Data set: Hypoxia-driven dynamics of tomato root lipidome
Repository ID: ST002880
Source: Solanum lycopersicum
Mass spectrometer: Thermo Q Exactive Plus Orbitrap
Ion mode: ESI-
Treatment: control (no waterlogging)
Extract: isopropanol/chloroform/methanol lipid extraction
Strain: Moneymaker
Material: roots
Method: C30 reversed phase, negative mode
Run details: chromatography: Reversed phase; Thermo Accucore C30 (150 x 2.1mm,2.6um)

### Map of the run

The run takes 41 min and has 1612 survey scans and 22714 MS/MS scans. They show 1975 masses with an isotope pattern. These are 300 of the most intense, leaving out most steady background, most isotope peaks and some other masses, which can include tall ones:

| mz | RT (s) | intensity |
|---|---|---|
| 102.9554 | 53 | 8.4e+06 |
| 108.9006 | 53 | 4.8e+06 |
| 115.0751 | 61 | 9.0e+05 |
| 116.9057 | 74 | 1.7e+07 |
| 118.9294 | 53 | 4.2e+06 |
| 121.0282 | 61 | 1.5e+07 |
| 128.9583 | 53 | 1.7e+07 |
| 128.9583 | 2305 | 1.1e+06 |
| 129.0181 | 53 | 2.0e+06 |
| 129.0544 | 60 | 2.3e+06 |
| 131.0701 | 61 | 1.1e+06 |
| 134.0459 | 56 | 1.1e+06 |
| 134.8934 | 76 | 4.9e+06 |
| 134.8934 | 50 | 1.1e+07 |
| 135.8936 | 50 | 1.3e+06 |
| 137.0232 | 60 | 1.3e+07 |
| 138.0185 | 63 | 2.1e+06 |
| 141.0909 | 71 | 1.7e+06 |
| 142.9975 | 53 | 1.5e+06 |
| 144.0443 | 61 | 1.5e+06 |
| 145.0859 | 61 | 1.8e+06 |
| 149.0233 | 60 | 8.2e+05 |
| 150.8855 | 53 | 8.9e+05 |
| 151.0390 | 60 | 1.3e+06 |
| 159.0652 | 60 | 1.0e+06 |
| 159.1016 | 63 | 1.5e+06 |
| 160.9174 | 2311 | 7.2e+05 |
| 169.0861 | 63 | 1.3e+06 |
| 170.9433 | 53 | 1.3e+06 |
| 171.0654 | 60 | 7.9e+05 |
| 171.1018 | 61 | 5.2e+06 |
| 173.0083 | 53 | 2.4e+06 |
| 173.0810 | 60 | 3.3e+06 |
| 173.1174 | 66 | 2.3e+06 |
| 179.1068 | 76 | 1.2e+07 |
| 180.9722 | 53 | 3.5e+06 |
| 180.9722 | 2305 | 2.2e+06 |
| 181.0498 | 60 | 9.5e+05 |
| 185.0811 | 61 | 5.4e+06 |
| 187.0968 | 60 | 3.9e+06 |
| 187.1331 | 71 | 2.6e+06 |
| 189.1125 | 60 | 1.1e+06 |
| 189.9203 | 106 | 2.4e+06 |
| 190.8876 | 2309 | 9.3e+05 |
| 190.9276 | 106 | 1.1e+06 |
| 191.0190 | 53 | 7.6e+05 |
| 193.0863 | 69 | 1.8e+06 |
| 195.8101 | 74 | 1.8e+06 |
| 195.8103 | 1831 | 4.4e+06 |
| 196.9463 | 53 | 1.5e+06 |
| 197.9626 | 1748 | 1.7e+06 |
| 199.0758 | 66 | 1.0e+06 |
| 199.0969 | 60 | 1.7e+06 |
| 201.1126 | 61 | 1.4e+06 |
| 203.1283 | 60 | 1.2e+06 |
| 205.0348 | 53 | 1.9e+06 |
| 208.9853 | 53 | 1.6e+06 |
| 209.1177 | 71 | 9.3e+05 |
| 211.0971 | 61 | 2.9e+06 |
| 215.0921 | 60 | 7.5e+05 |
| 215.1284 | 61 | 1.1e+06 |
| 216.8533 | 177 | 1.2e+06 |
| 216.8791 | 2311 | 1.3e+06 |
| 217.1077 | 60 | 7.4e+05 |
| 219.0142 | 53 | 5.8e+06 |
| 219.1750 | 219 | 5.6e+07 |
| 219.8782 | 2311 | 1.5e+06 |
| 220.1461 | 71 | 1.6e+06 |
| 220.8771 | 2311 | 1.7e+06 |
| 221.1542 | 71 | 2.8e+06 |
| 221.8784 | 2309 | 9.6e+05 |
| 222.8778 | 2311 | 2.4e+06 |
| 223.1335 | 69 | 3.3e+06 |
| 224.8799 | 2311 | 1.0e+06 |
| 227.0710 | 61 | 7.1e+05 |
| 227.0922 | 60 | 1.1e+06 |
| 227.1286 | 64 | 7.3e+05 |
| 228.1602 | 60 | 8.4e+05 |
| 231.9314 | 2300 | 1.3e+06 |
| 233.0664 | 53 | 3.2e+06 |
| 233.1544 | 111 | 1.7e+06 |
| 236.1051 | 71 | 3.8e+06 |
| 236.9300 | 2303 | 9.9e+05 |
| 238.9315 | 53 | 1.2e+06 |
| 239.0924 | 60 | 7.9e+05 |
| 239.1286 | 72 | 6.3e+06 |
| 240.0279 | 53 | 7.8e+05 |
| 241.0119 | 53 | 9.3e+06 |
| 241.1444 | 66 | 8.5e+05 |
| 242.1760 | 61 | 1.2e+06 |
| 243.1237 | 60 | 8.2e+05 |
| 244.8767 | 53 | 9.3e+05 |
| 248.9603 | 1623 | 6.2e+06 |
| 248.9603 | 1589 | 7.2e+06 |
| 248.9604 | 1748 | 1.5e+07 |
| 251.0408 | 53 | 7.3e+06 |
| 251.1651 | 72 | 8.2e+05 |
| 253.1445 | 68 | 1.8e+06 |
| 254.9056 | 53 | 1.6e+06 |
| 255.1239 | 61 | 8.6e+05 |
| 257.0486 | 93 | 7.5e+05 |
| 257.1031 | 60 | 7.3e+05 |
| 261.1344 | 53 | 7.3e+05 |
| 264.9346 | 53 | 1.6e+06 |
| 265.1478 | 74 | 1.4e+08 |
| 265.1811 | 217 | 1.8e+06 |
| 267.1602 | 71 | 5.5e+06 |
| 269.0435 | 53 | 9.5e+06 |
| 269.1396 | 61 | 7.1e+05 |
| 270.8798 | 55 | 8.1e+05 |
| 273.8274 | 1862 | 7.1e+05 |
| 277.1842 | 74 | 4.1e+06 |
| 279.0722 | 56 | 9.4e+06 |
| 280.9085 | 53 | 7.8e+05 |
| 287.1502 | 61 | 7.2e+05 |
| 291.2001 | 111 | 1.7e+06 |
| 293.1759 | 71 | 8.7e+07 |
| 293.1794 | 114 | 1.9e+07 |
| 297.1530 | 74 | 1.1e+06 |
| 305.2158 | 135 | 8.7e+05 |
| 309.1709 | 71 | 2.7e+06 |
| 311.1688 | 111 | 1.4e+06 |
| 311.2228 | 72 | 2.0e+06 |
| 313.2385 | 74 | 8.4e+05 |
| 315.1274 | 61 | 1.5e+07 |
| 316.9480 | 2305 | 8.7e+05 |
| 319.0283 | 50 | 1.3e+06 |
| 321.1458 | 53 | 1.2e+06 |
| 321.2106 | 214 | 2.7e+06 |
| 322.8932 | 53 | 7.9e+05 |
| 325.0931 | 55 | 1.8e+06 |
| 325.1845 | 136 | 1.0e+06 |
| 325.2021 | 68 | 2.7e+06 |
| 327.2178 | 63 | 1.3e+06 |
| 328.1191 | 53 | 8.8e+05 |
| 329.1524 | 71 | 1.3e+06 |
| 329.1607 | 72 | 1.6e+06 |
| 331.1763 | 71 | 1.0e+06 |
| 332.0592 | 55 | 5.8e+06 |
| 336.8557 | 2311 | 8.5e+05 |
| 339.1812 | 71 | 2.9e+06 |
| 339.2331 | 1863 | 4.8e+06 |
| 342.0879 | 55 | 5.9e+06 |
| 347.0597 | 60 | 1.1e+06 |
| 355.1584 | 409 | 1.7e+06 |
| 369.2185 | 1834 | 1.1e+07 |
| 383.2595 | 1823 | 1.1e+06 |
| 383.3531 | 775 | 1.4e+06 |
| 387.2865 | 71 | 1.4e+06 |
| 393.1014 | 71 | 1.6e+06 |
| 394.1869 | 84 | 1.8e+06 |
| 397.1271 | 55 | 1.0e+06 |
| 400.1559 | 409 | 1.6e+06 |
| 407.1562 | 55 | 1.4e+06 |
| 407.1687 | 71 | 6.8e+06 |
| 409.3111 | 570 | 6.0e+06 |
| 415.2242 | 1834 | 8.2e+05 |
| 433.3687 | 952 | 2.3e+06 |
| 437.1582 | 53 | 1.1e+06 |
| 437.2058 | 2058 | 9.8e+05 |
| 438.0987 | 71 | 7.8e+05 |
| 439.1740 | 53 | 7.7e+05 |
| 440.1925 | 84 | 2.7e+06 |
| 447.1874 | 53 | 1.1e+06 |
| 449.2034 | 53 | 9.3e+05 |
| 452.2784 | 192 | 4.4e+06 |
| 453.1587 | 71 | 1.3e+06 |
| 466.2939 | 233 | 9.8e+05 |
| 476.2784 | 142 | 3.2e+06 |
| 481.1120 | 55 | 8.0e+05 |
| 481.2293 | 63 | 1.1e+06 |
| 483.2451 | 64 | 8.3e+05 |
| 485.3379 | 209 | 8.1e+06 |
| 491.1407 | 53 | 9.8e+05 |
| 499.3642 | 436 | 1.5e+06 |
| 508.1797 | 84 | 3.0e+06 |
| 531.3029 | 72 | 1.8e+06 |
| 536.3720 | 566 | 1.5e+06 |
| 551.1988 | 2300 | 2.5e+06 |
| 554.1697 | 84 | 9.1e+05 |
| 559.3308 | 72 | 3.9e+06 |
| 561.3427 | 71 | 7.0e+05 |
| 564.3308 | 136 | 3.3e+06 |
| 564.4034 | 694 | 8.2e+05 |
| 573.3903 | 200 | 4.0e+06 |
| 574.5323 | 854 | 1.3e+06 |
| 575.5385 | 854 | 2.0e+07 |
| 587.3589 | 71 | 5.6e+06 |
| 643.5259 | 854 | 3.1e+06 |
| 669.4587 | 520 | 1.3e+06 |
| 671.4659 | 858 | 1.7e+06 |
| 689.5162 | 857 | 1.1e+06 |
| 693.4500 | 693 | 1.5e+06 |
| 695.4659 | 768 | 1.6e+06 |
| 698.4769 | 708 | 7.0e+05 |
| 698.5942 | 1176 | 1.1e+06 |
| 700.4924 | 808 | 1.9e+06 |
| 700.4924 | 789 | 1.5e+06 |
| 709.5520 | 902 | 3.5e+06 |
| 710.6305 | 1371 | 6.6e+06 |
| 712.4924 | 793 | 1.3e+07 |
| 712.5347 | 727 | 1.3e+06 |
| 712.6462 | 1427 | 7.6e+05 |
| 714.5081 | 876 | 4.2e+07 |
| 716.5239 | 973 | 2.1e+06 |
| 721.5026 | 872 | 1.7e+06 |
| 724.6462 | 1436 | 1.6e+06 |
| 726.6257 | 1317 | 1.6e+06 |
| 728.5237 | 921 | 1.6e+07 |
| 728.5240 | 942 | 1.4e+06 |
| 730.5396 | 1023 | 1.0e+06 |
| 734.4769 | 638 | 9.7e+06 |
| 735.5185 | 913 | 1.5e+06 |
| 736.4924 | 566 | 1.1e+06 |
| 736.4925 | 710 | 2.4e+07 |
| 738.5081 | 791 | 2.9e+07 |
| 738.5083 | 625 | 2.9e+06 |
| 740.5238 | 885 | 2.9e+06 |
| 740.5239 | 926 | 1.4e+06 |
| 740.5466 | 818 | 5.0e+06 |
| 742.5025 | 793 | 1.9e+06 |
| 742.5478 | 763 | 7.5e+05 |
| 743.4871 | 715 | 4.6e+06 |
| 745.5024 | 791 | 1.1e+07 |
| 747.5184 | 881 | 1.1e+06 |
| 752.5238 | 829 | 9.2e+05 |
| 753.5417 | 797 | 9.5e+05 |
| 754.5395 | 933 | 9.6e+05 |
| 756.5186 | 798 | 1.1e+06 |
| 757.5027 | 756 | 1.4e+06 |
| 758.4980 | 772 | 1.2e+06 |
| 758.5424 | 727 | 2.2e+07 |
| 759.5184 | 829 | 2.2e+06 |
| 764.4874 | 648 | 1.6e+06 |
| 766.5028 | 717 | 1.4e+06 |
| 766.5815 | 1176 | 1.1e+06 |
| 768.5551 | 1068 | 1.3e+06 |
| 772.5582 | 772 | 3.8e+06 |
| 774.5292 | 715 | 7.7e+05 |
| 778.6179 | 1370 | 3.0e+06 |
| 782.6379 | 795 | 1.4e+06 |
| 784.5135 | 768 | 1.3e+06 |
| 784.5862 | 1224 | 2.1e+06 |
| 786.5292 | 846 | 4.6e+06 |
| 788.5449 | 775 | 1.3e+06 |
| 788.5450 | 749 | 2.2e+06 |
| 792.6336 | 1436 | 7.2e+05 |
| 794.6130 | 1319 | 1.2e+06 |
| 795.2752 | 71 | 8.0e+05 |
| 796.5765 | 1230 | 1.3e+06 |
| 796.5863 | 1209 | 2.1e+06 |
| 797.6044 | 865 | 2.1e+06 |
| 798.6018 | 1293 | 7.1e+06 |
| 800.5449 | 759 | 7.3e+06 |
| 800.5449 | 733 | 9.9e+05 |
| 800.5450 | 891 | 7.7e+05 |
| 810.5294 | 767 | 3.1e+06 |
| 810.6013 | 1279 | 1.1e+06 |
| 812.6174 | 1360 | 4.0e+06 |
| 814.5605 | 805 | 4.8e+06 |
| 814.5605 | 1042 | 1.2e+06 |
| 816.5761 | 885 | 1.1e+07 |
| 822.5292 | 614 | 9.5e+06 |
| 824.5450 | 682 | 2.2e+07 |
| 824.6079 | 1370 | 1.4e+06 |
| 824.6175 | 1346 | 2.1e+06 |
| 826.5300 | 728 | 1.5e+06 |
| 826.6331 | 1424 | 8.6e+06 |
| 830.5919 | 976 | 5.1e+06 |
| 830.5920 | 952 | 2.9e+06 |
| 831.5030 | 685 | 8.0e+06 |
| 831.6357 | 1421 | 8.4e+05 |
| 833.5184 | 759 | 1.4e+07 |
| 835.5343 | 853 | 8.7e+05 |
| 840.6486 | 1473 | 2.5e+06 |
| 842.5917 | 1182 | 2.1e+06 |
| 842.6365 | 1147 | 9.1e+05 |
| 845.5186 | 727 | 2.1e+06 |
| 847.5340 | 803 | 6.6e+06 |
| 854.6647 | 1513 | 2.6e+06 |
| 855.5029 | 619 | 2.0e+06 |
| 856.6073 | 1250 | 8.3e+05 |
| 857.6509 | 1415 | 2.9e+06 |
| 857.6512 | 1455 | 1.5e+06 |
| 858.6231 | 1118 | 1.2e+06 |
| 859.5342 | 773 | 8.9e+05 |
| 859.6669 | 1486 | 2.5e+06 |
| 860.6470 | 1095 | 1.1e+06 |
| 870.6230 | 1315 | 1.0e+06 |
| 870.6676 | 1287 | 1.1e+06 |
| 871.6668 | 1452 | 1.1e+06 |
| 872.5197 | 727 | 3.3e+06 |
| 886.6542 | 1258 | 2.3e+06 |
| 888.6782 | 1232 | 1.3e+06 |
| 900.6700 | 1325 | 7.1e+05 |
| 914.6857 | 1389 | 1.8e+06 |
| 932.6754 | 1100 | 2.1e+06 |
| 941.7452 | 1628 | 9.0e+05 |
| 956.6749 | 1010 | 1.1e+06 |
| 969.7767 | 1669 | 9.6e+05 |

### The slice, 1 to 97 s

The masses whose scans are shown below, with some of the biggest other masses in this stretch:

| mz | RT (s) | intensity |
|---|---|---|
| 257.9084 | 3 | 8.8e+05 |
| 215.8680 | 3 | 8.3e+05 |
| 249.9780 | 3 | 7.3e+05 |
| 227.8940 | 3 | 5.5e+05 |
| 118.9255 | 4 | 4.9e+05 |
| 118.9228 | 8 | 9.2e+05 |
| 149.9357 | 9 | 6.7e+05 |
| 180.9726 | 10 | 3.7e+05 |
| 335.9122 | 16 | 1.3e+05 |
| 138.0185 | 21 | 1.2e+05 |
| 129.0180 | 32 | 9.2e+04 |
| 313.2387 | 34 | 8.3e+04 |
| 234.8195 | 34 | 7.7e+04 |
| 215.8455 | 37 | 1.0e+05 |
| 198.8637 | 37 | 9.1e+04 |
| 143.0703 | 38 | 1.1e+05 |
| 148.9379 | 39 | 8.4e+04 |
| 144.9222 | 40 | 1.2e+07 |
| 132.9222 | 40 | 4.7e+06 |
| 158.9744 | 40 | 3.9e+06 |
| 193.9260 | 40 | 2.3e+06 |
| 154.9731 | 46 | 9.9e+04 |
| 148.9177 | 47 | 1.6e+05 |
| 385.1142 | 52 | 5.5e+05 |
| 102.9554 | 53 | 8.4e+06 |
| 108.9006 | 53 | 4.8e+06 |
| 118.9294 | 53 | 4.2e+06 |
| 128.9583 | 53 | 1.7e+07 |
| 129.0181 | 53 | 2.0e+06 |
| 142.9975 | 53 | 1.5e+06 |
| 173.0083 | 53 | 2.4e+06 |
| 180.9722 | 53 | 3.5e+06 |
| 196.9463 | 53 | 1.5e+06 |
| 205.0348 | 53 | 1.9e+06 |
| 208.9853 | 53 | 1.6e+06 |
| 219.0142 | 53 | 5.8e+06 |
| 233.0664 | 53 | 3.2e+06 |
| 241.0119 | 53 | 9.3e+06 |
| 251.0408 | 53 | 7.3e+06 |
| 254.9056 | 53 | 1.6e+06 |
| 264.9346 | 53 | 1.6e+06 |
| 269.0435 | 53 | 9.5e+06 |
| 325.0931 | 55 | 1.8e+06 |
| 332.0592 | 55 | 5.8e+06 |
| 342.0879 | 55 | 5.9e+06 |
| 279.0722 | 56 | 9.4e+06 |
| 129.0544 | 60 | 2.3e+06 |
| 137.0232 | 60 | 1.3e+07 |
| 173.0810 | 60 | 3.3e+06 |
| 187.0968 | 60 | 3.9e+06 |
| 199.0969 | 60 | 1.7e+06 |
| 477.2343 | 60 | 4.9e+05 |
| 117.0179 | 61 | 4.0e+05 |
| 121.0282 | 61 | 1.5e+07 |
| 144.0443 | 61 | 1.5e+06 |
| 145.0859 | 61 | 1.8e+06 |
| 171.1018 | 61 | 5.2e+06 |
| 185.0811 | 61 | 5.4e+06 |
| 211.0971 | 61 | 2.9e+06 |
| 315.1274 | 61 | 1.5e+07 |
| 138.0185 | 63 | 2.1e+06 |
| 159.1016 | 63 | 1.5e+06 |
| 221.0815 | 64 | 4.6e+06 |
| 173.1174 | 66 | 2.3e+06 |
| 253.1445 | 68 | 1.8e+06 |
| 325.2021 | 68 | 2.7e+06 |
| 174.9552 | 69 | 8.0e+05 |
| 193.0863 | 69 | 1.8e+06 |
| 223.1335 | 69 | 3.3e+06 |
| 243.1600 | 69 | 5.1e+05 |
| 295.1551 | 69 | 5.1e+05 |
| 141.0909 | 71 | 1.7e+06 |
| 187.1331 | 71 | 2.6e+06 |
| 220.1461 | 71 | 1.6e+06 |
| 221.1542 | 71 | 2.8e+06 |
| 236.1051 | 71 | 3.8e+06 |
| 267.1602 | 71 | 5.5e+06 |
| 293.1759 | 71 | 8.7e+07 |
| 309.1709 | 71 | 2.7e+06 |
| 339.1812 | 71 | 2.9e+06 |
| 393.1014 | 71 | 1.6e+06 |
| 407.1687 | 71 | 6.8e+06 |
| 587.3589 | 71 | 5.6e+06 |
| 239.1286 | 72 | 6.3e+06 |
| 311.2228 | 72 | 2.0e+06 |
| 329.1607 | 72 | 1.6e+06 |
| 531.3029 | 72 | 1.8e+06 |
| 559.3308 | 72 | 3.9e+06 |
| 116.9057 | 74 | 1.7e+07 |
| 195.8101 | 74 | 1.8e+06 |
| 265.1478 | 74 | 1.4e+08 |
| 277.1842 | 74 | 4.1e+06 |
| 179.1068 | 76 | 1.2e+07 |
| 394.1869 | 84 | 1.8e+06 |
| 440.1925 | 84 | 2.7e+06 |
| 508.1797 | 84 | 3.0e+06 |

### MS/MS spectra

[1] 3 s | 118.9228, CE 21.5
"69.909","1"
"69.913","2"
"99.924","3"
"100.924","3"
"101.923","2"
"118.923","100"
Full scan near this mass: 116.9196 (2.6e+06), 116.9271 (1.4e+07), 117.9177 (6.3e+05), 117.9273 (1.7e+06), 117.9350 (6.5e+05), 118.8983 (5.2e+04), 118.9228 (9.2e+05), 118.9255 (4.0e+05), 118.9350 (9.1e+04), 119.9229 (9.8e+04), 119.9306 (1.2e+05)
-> Reads as inorganic or metal-containing ion. Confidence 0.80.

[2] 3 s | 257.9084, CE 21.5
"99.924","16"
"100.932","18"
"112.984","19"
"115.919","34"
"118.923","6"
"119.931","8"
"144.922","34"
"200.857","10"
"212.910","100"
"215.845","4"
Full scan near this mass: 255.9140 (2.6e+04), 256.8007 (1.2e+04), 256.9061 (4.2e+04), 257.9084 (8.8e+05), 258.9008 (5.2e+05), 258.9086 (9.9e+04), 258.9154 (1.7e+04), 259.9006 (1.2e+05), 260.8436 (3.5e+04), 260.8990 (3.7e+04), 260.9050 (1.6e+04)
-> Reads as inorganic or metal-containing ion. Confidence 0.80.

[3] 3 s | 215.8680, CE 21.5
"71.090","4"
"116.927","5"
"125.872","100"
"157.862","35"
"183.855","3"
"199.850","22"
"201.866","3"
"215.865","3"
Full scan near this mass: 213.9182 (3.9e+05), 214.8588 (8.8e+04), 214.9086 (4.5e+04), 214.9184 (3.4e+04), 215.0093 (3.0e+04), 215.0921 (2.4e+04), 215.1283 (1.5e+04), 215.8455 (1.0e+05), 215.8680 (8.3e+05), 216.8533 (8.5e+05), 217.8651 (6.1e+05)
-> Reads as inorganic or metal-containing ion. Confidence 0.80.

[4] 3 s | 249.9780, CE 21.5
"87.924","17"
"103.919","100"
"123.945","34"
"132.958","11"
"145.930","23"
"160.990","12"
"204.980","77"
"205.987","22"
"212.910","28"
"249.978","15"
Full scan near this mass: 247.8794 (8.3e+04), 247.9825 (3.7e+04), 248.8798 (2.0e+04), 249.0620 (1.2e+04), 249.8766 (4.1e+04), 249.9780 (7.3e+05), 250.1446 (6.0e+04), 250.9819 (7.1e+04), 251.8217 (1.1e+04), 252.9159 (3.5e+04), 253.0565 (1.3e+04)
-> Reads as inorganic or metal-containing ion. Confidence 0.80.

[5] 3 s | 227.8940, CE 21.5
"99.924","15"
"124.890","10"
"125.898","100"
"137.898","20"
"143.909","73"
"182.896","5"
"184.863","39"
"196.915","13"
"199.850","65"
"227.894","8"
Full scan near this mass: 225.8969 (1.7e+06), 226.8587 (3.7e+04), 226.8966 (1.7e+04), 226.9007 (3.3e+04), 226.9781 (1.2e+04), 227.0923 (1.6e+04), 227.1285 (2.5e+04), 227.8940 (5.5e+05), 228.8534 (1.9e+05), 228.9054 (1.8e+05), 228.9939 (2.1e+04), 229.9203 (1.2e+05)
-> Reads as inorganic or metal-containing ion. Confidence 0.80.

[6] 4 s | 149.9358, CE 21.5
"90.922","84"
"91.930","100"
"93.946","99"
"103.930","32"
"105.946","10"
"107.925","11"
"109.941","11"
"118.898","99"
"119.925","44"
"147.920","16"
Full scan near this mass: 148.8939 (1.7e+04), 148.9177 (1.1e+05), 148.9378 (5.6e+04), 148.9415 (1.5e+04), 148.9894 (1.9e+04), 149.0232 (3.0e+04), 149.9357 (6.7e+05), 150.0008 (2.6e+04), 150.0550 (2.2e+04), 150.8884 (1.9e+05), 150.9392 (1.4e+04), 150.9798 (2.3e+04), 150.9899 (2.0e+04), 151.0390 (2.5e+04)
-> Reads as inorganic or metal-containing ion. Confidence 0.80.

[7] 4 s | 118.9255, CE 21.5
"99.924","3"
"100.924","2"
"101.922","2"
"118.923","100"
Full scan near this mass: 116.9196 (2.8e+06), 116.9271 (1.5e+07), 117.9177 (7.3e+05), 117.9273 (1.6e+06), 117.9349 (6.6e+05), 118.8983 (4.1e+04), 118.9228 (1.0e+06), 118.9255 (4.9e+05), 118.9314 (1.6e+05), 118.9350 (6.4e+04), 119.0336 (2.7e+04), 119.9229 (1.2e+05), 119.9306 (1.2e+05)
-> Reads as inorganic or metal-containing ion. Confidence 0.80.

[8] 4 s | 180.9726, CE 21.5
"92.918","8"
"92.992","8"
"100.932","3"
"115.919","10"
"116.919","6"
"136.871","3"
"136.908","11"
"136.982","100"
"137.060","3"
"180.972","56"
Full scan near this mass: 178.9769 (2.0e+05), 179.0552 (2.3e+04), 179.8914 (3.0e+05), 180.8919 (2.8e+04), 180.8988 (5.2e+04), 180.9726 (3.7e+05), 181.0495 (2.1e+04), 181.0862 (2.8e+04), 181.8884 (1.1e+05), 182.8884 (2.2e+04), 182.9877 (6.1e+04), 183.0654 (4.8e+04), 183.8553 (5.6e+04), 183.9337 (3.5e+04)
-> Reads as inorganic or metal-containing ion. Confidence 0.80.

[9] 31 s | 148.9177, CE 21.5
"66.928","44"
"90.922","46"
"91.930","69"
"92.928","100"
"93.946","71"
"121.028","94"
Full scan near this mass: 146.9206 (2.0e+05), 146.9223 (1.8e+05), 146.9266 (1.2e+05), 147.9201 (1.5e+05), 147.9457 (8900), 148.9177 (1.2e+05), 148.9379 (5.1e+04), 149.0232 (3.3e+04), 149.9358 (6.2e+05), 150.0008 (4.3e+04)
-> Reads as inorganic or metal-containing ion. Confidence 0.80.

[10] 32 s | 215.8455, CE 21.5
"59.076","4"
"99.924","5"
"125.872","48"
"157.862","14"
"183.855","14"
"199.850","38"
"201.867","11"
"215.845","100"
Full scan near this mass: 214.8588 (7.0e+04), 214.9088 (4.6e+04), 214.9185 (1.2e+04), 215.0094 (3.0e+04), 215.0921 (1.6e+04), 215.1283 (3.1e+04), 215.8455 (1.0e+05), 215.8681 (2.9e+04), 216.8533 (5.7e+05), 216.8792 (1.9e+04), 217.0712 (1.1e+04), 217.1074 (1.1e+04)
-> Reads as inorganic or metal-containing ion. Confidence 0.80.

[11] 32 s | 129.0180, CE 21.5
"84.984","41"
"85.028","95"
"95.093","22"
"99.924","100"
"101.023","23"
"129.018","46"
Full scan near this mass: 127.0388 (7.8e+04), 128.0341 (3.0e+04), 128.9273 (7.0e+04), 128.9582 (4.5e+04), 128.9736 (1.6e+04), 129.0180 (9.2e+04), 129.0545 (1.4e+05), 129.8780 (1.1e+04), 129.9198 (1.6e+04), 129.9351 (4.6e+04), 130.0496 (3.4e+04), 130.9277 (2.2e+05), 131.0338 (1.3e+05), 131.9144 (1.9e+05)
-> Reads as inorganic or metal-containing ion. Confidence 0.80. The spectrum may be mixed.

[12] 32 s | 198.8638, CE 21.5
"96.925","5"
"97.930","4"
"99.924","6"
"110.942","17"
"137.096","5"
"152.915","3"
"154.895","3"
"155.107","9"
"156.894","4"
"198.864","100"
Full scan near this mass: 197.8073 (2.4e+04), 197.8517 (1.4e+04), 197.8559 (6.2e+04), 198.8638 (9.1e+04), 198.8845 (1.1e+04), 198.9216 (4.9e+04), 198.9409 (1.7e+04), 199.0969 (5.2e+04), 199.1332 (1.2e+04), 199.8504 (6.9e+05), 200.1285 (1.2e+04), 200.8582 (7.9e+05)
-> Reads as inorganic or metal-containing ion. Confidence 0.80. The spectrum may be mixed.

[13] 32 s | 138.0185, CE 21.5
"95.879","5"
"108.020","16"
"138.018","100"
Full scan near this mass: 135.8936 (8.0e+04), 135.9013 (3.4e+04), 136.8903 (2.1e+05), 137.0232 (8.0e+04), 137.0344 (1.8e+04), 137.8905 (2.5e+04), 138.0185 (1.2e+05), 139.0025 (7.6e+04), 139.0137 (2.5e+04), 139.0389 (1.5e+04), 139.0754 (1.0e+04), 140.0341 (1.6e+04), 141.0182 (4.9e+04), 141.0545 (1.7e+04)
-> Reads as inorganic or metal-containing ion. This scan alone may not settle the call. Confidence 0.78.

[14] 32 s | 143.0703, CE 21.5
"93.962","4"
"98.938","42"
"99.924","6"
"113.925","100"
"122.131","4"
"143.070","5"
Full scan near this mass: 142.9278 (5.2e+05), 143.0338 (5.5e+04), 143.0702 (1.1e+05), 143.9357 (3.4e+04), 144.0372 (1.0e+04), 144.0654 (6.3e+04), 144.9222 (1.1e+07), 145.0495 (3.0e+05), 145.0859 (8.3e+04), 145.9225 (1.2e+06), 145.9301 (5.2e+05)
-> Reads as inorganic or metal-containing ion. Confidence 0.80. The spectrum may be mixed.

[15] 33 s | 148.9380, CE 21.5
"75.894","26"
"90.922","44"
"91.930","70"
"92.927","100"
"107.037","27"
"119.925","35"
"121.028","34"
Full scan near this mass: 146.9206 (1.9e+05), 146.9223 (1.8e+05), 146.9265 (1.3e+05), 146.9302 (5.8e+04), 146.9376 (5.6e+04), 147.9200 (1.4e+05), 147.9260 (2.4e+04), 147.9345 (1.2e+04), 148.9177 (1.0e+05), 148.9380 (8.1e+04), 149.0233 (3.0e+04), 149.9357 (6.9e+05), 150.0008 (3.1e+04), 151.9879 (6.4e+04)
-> Reads as inorganic or metal-containing ion. Confidence 0.80. The spectrum may be mixed.

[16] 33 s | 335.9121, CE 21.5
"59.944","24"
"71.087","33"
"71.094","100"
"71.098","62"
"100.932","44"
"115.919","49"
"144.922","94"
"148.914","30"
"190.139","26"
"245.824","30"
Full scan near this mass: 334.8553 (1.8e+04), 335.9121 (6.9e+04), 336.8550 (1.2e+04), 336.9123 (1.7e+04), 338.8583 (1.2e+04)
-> Reads as inorganic or metal-containing ion. This scan alone may not settle the call. Confidence 0.78.

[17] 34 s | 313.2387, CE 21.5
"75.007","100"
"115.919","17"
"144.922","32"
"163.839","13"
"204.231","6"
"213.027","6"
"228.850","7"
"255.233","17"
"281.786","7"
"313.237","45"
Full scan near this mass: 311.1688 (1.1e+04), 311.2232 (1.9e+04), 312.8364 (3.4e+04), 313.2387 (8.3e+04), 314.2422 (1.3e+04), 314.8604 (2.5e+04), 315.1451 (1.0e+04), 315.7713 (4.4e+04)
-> C18H33O4-; most likely C18H34O4 as [M-H]-. No structure assigned. Some main peaks are unassigned, so the spectrum may be mixed.

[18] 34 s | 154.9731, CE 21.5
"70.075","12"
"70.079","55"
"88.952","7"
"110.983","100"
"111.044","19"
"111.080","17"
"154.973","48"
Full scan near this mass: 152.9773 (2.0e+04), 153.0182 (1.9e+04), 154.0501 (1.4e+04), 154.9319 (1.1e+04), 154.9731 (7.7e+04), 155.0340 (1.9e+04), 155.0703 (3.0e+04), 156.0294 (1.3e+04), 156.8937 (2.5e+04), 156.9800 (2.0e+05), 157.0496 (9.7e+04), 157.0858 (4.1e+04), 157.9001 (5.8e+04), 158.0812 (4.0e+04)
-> Reads as inorganic or metal-containing ion. This scan alone may not settle the call. Confidence 0.78.

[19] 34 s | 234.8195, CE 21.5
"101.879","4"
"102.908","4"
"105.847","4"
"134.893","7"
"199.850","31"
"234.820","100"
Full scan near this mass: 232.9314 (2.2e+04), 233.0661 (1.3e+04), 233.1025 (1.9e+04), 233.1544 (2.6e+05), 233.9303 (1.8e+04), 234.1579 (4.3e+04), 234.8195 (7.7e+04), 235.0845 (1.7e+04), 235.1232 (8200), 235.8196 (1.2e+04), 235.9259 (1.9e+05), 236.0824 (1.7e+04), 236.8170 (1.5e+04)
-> Reads as inorganic or metal-containing ion. Confidence 0.65.

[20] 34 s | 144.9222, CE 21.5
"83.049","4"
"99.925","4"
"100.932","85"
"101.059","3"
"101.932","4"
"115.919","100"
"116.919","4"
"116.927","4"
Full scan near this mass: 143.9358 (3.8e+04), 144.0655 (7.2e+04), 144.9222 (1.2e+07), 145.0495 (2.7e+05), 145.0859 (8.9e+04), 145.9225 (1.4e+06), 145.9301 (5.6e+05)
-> Reads as inorganic or metal-containing ion. Confidence 0.80.

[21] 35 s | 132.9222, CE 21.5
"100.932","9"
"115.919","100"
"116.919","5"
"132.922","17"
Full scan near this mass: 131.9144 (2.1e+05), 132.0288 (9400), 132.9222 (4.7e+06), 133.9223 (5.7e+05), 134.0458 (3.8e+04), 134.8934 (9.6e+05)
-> Reads as inorganic or metal-containing ion. This scan alone may not settle the call. Confidence 0.78.

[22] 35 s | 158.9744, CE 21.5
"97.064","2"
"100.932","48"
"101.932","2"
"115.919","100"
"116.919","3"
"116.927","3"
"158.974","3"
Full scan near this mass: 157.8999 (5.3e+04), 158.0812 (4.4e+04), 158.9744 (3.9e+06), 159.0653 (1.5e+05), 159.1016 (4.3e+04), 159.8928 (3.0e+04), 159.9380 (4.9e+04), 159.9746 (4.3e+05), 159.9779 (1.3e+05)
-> Reads as inorganic or metal-containing ion. Confidence 0.80.

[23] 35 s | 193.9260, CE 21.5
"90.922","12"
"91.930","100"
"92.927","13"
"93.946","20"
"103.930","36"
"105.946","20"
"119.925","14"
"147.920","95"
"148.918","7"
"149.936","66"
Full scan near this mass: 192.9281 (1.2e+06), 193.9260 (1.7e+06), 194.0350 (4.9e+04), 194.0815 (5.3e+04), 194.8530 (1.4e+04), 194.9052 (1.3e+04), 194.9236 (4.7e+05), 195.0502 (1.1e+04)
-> Reads as inorganic or metal-containing ion. Confidence 0.80.

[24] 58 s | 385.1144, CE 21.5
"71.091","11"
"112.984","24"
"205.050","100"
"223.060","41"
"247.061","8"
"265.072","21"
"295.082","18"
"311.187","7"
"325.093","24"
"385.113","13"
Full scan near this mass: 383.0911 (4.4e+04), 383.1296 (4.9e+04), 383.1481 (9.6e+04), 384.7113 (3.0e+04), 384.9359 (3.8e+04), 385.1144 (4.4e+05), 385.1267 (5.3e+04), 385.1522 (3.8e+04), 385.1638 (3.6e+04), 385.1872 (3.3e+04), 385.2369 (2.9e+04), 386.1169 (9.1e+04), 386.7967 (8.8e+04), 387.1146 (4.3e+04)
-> Composition C17H21O10-; not identified further. Confidence 1.00. Class: Cinnamic acids and derivatives.
Fragment ions: 385.113 = C17H21O10- precursor; 325.093 = C15H17O8- loss of C2H4O2; 295.082 = C14H15O7- loss of C3H6O3; 265.072 = C13H13O6-; 247.061 = C13H11O5-; 223.060 = C11H11O5-; 205.050 = C11H9O4-

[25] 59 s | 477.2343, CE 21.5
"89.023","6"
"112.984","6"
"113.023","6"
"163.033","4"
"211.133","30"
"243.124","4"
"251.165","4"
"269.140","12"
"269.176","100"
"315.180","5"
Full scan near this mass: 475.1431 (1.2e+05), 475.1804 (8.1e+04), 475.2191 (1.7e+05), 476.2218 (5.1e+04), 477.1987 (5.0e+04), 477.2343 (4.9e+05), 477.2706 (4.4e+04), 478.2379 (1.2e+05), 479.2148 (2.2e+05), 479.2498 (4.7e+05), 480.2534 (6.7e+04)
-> Composition C22H37O11-; not identified further. Confidence 1.00.
Fragment ions: 269.176 = C15H25O4-; 269.140 = C14H21O5-; 251.165 = C15H23O3-; 211.133 = C12H19O3-

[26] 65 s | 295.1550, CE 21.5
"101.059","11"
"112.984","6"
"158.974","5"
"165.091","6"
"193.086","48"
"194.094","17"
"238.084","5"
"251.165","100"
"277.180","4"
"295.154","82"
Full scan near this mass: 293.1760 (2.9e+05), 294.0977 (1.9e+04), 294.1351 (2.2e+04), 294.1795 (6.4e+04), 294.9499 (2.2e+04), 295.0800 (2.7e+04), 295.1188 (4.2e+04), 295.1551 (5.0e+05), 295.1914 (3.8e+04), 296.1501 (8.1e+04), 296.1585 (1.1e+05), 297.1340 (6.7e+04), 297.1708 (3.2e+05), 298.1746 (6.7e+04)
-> C16H23O5-; most likely C16H24O5 as [M-H]-. No structure assigned. Confidence 0.94.
Fragment ions: 295.154 = C16H23O5- precursor; 251.165 = C15H23O3- loss of CO2; 194.094 = C11H14O3-•; 193.086 = C11H13O3-
Ranked candidates for C16H24O5 [M-H]-: CC(C)C1OC(=O)C2C1C1CCC2(OC(=O)C(C)(C)C)O1: 7%; CC(C)CCC(=O)C1(O)CC(=O)C(C(=O)CC(C)C)=C1O: 5%; CC1=C(O)C(O)(CC(C)C)C(=O)C(C(=O)CC(C)C)=C1O (in silico): 4%; CC(C)CCC1=C(O)C(O)C(=O)C(C(=O)CC(C)C)=C1O: 3%; none of these: 81%

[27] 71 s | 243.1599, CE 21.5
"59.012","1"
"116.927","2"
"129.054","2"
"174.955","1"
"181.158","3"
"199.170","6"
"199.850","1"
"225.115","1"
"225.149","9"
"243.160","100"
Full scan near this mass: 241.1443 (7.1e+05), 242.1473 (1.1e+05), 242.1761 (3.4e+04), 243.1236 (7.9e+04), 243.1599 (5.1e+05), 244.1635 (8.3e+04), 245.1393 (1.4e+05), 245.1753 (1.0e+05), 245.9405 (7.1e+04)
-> Ion formula probably C13H23O4-. This scan alone may not settle the call. Confidence 0.80.
Fragment ions: 243.160 = C13H23O4- precursor; 225.149 = C13H21O3- loss of H2O; 199.170 = C12H23O2- loss of CO2

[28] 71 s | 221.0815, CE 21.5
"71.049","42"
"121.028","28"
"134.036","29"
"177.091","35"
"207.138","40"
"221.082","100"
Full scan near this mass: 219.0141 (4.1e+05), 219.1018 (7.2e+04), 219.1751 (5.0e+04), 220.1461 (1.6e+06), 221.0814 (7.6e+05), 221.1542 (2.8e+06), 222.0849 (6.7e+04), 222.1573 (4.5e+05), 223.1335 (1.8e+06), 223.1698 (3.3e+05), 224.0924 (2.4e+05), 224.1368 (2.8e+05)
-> C12H13O4-; most likely C12H14O4 as [M-H]-. No structure assigned. The spectrum may be mixed.

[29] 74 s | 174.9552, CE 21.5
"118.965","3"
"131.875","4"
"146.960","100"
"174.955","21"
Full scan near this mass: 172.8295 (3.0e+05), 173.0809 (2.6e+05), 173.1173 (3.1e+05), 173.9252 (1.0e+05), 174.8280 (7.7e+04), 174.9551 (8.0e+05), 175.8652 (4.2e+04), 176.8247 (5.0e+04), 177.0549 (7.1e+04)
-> Reads as inorganic or metal-containing ion. Confidence 0.80.

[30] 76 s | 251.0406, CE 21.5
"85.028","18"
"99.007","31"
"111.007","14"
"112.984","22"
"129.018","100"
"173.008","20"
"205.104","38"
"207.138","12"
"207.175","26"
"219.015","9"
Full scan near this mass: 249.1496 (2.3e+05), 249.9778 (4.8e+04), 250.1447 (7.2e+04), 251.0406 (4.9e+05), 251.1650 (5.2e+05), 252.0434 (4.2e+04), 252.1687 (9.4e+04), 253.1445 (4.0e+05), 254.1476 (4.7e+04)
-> Composition C8H11O9-; not identified further. The spectrum may be mixed.

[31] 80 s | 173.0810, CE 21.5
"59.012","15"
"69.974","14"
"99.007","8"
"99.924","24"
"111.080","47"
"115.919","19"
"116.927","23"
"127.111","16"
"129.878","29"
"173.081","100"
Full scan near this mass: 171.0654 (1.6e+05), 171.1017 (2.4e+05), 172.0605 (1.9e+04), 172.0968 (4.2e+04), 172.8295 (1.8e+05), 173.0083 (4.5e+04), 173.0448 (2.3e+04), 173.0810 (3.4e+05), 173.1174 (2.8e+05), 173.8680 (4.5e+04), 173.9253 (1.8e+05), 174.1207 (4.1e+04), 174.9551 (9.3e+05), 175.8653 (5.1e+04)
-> Reads as inorganic or metal-containing ion. This scan alone may not settle the call. Confidence 0.78. The spectrum may be mixed.

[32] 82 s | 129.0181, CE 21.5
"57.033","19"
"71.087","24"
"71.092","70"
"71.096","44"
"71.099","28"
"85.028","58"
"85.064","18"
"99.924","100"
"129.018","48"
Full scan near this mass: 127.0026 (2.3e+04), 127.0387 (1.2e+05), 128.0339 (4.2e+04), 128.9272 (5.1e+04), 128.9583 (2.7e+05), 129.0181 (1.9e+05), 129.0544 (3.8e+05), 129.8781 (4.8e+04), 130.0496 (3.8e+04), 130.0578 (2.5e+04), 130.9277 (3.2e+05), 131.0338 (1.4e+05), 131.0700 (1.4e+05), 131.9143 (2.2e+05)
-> Reads as inorganic or metal-containing ion. This scan alone may not settle the call. Confidence 0.78. The spectrum may be mixed.

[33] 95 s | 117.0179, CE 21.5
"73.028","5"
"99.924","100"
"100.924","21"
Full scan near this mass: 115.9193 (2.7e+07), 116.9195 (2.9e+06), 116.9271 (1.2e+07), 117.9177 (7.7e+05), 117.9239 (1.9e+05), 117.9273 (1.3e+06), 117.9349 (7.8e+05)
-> Reads as inorganic or metal-containing ion. Confidence 0.80. The spectrum may be mixed.

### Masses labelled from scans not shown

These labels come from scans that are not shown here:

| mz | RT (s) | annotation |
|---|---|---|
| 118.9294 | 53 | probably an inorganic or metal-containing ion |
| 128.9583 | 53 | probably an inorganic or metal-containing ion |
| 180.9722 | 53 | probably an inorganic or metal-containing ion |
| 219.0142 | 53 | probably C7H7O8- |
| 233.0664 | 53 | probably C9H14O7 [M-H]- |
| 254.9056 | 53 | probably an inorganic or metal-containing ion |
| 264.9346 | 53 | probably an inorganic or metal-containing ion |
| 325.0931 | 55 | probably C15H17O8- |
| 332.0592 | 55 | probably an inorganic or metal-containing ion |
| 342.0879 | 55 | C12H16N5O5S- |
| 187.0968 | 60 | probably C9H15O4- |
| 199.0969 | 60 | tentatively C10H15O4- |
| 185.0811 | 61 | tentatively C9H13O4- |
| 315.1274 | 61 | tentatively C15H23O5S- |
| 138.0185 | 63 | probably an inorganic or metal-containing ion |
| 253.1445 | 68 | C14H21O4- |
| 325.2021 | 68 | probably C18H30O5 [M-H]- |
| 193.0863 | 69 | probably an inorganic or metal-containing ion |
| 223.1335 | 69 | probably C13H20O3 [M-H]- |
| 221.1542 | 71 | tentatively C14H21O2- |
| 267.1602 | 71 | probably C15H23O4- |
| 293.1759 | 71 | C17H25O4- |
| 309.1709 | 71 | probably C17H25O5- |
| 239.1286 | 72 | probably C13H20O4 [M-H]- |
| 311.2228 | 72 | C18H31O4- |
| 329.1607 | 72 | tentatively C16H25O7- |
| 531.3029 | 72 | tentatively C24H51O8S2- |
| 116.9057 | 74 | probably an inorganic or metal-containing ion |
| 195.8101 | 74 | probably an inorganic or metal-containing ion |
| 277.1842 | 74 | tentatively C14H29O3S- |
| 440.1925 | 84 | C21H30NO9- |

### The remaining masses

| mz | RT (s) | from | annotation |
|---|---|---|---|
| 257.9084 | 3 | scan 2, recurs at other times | probably an inorganic or metal-containing ion (perhaps background, or a peak's tail) |
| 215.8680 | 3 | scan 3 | probably an inorganic or metal-containing ion |
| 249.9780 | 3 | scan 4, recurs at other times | probably an inorganic or metal-containing ion (perhaps background, or a peak's tail) |
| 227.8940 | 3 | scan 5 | probably an inorganic or metal-containing ion |
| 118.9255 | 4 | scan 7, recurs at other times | probably an inorganic or metal-containing ion (perhaps background, or a peak's tail) |
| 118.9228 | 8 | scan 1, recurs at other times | probably an inorganic or metal-containing ion (perhaps background, or a peak's tail) |
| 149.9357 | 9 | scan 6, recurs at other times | probably an inorganic or metal-containing ion (perhaps background, or a peak's tail) |
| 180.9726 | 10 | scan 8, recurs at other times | probably an inorganic or metal-containing ion (perhaps background, or a peak's tail) |
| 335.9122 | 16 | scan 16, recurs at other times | probably an inorganic or metal-containing ion (perhaps background, or a peak's tail) |
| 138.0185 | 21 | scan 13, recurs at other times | probably an inorganic or metal-containing ion (perhaps background, or a peak's tail) |
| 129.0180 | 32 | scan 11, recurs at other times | probably an inorganic or metal-containing ion (perhaps background, or a peak's tail) |
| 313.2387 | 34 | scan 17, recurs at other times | probably C18H34O4 [M-H]- (the spectrum may be mixed) (perhaps background, or a peak's tail) |
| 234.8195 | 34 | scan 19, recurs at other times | probably an inorganic or metal-containing ion (perhaps background, or a peak's tail) |
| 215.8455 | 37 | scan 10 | probably an inorganic or metal-containing ion |
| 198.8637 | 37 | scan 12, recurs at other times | probably an inorganic or metal-containing ion (perhaps background, or a peak's tail) |
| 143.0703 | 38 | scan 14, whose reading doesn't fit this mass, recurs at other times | unassigned (perhaps background, or a peak's tail) |
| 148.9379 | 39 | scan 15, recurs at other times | probably an inorganic or metal-containing ion (perhaps background, or a peak's tail) |
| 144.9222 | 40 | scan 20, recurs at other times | probably an inorganic or metal-containing ion (perhaps background, or a peak's tail) |
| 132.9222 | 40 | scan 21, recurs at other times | probably an inorganic or metal-containing ion (perhaps background, or a peak's tail) |
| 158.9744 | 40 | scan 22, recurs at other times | probably an inorganic or metal-containing ion (perhaps background, or a peak's tail) |
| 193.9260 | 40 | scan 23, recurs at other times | probably an inorganic or metal-containing ion (perhaps background, or a peak's tail) |
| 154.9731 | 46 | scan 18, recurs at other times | probably an inorganic or metal-containing ion (perhaps background, or a peak's tail) |
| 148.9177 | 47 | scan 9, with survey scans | probably an isotope peak of 146.9223 |
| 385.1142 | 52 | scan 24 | C17H21O10- |
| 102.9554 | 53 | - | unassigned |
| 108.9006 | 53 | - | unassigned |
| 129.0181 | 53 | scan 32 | probably an inorganic or metal-containing ion |
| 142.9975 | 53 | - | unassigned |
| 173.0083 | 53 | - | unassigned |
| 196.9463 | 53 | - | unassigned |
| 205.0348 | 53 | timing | probably [M-H]- of the molecule that gives 251.0408 (C7H10O7) |
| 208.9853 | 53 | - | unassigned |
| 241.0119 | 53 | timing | probably [M+Cl]- of the molecule that gives 251.0408 (C7H10O7) |
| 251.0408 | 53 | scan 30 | probably C8H11O9- (the spectrum may be mixed), which with 205.0348 and 241.0119 fits [M+HCOO]- of C7H10O7 |
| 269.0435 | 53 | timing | probably [M+Cl]- of the molecule that gives 233.0664 (C9H14O7) |
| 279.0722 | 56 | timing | probably [M+HCOO]- of the molecule that gives 233.0664 (C9H14O7) |
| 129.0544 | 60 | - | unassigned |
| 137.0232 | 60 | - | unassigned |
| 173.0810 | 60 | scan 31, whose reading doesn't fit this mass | unassigned |
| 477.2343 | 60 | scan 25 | C22H37O11- |
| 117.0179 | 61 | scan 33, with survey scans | probably an isotope peak of 115.0195 |
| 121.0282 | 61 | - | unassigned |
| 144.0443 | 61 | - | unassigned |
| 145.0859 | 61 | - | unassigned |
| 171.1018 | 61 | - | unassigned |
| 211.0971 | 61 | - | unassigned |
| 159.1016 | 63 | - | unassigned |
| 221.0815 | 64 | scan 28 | probably C12H14O4 [M-H]- (the spectrum may be mixed) |
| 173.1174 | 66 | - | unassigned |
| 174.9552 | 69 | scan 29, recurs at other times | probably an inorganic or metal-containing ion (perhaps background, or a peak's tail) |
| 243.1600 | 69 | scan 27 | tentatively C13H23O4- |
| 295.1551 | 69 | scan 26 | probably C16H24O5 [M-H]- |
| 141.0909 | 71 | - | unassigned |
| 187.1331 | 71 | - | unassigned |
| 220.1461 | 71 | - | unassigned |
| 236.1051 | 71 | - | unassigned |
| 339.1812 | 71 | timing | probably [M+HCOO]- of the molecule that gives 293.1759 (C17H26O4) |
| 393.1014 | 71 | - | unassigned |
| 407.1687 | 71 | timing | probably [M+CF3COO]- of the molecule that gives 293.1759 (C17H26O4) |
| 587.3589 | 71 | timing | probably [2M-H]- of the molecule that gives 293.1759 (C17H26O4) |
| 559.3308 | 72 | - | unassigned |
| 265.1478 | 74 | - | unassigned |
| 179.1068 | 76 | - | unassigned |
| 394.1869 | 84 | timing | probably [M-H]- of the molecule that gives 440.1925 (C20H29NO7) |
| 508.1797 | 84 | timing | probably [M+HCOO+HCOONa]- of the molecule that gives 440.1925 (C20H29NO7) |

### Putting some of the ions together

- At 53 s, 3 masses probably come from one molecule, C9H14O7: 233.0664 [M-H]-, 279.0722 [M+HCOO]- and 269.0435 [M+Cl]-.
- At 53 s, 3 masses probably come from one molecule, C7H10O7: 251.0408 [M+HCOO]-, 205.0348 [M-H]- and 241.0119 [M+Cl]-.
- At 71 s, 4 masses probably come from one molecule, C17H26O4: 293.1759 [M-H]-, 339.1812 [M+HCOO]-, 407.1687 [M+CF3COO]- and 587.3589 [2M-H]-.
- At 84 s, 3 masses probably come from one molecule, C20H29NO7: 440.1925 [M+HCOO]-, 394.1869 [M-H]- and 508.1797 [M+HCOO+HCOONa]-.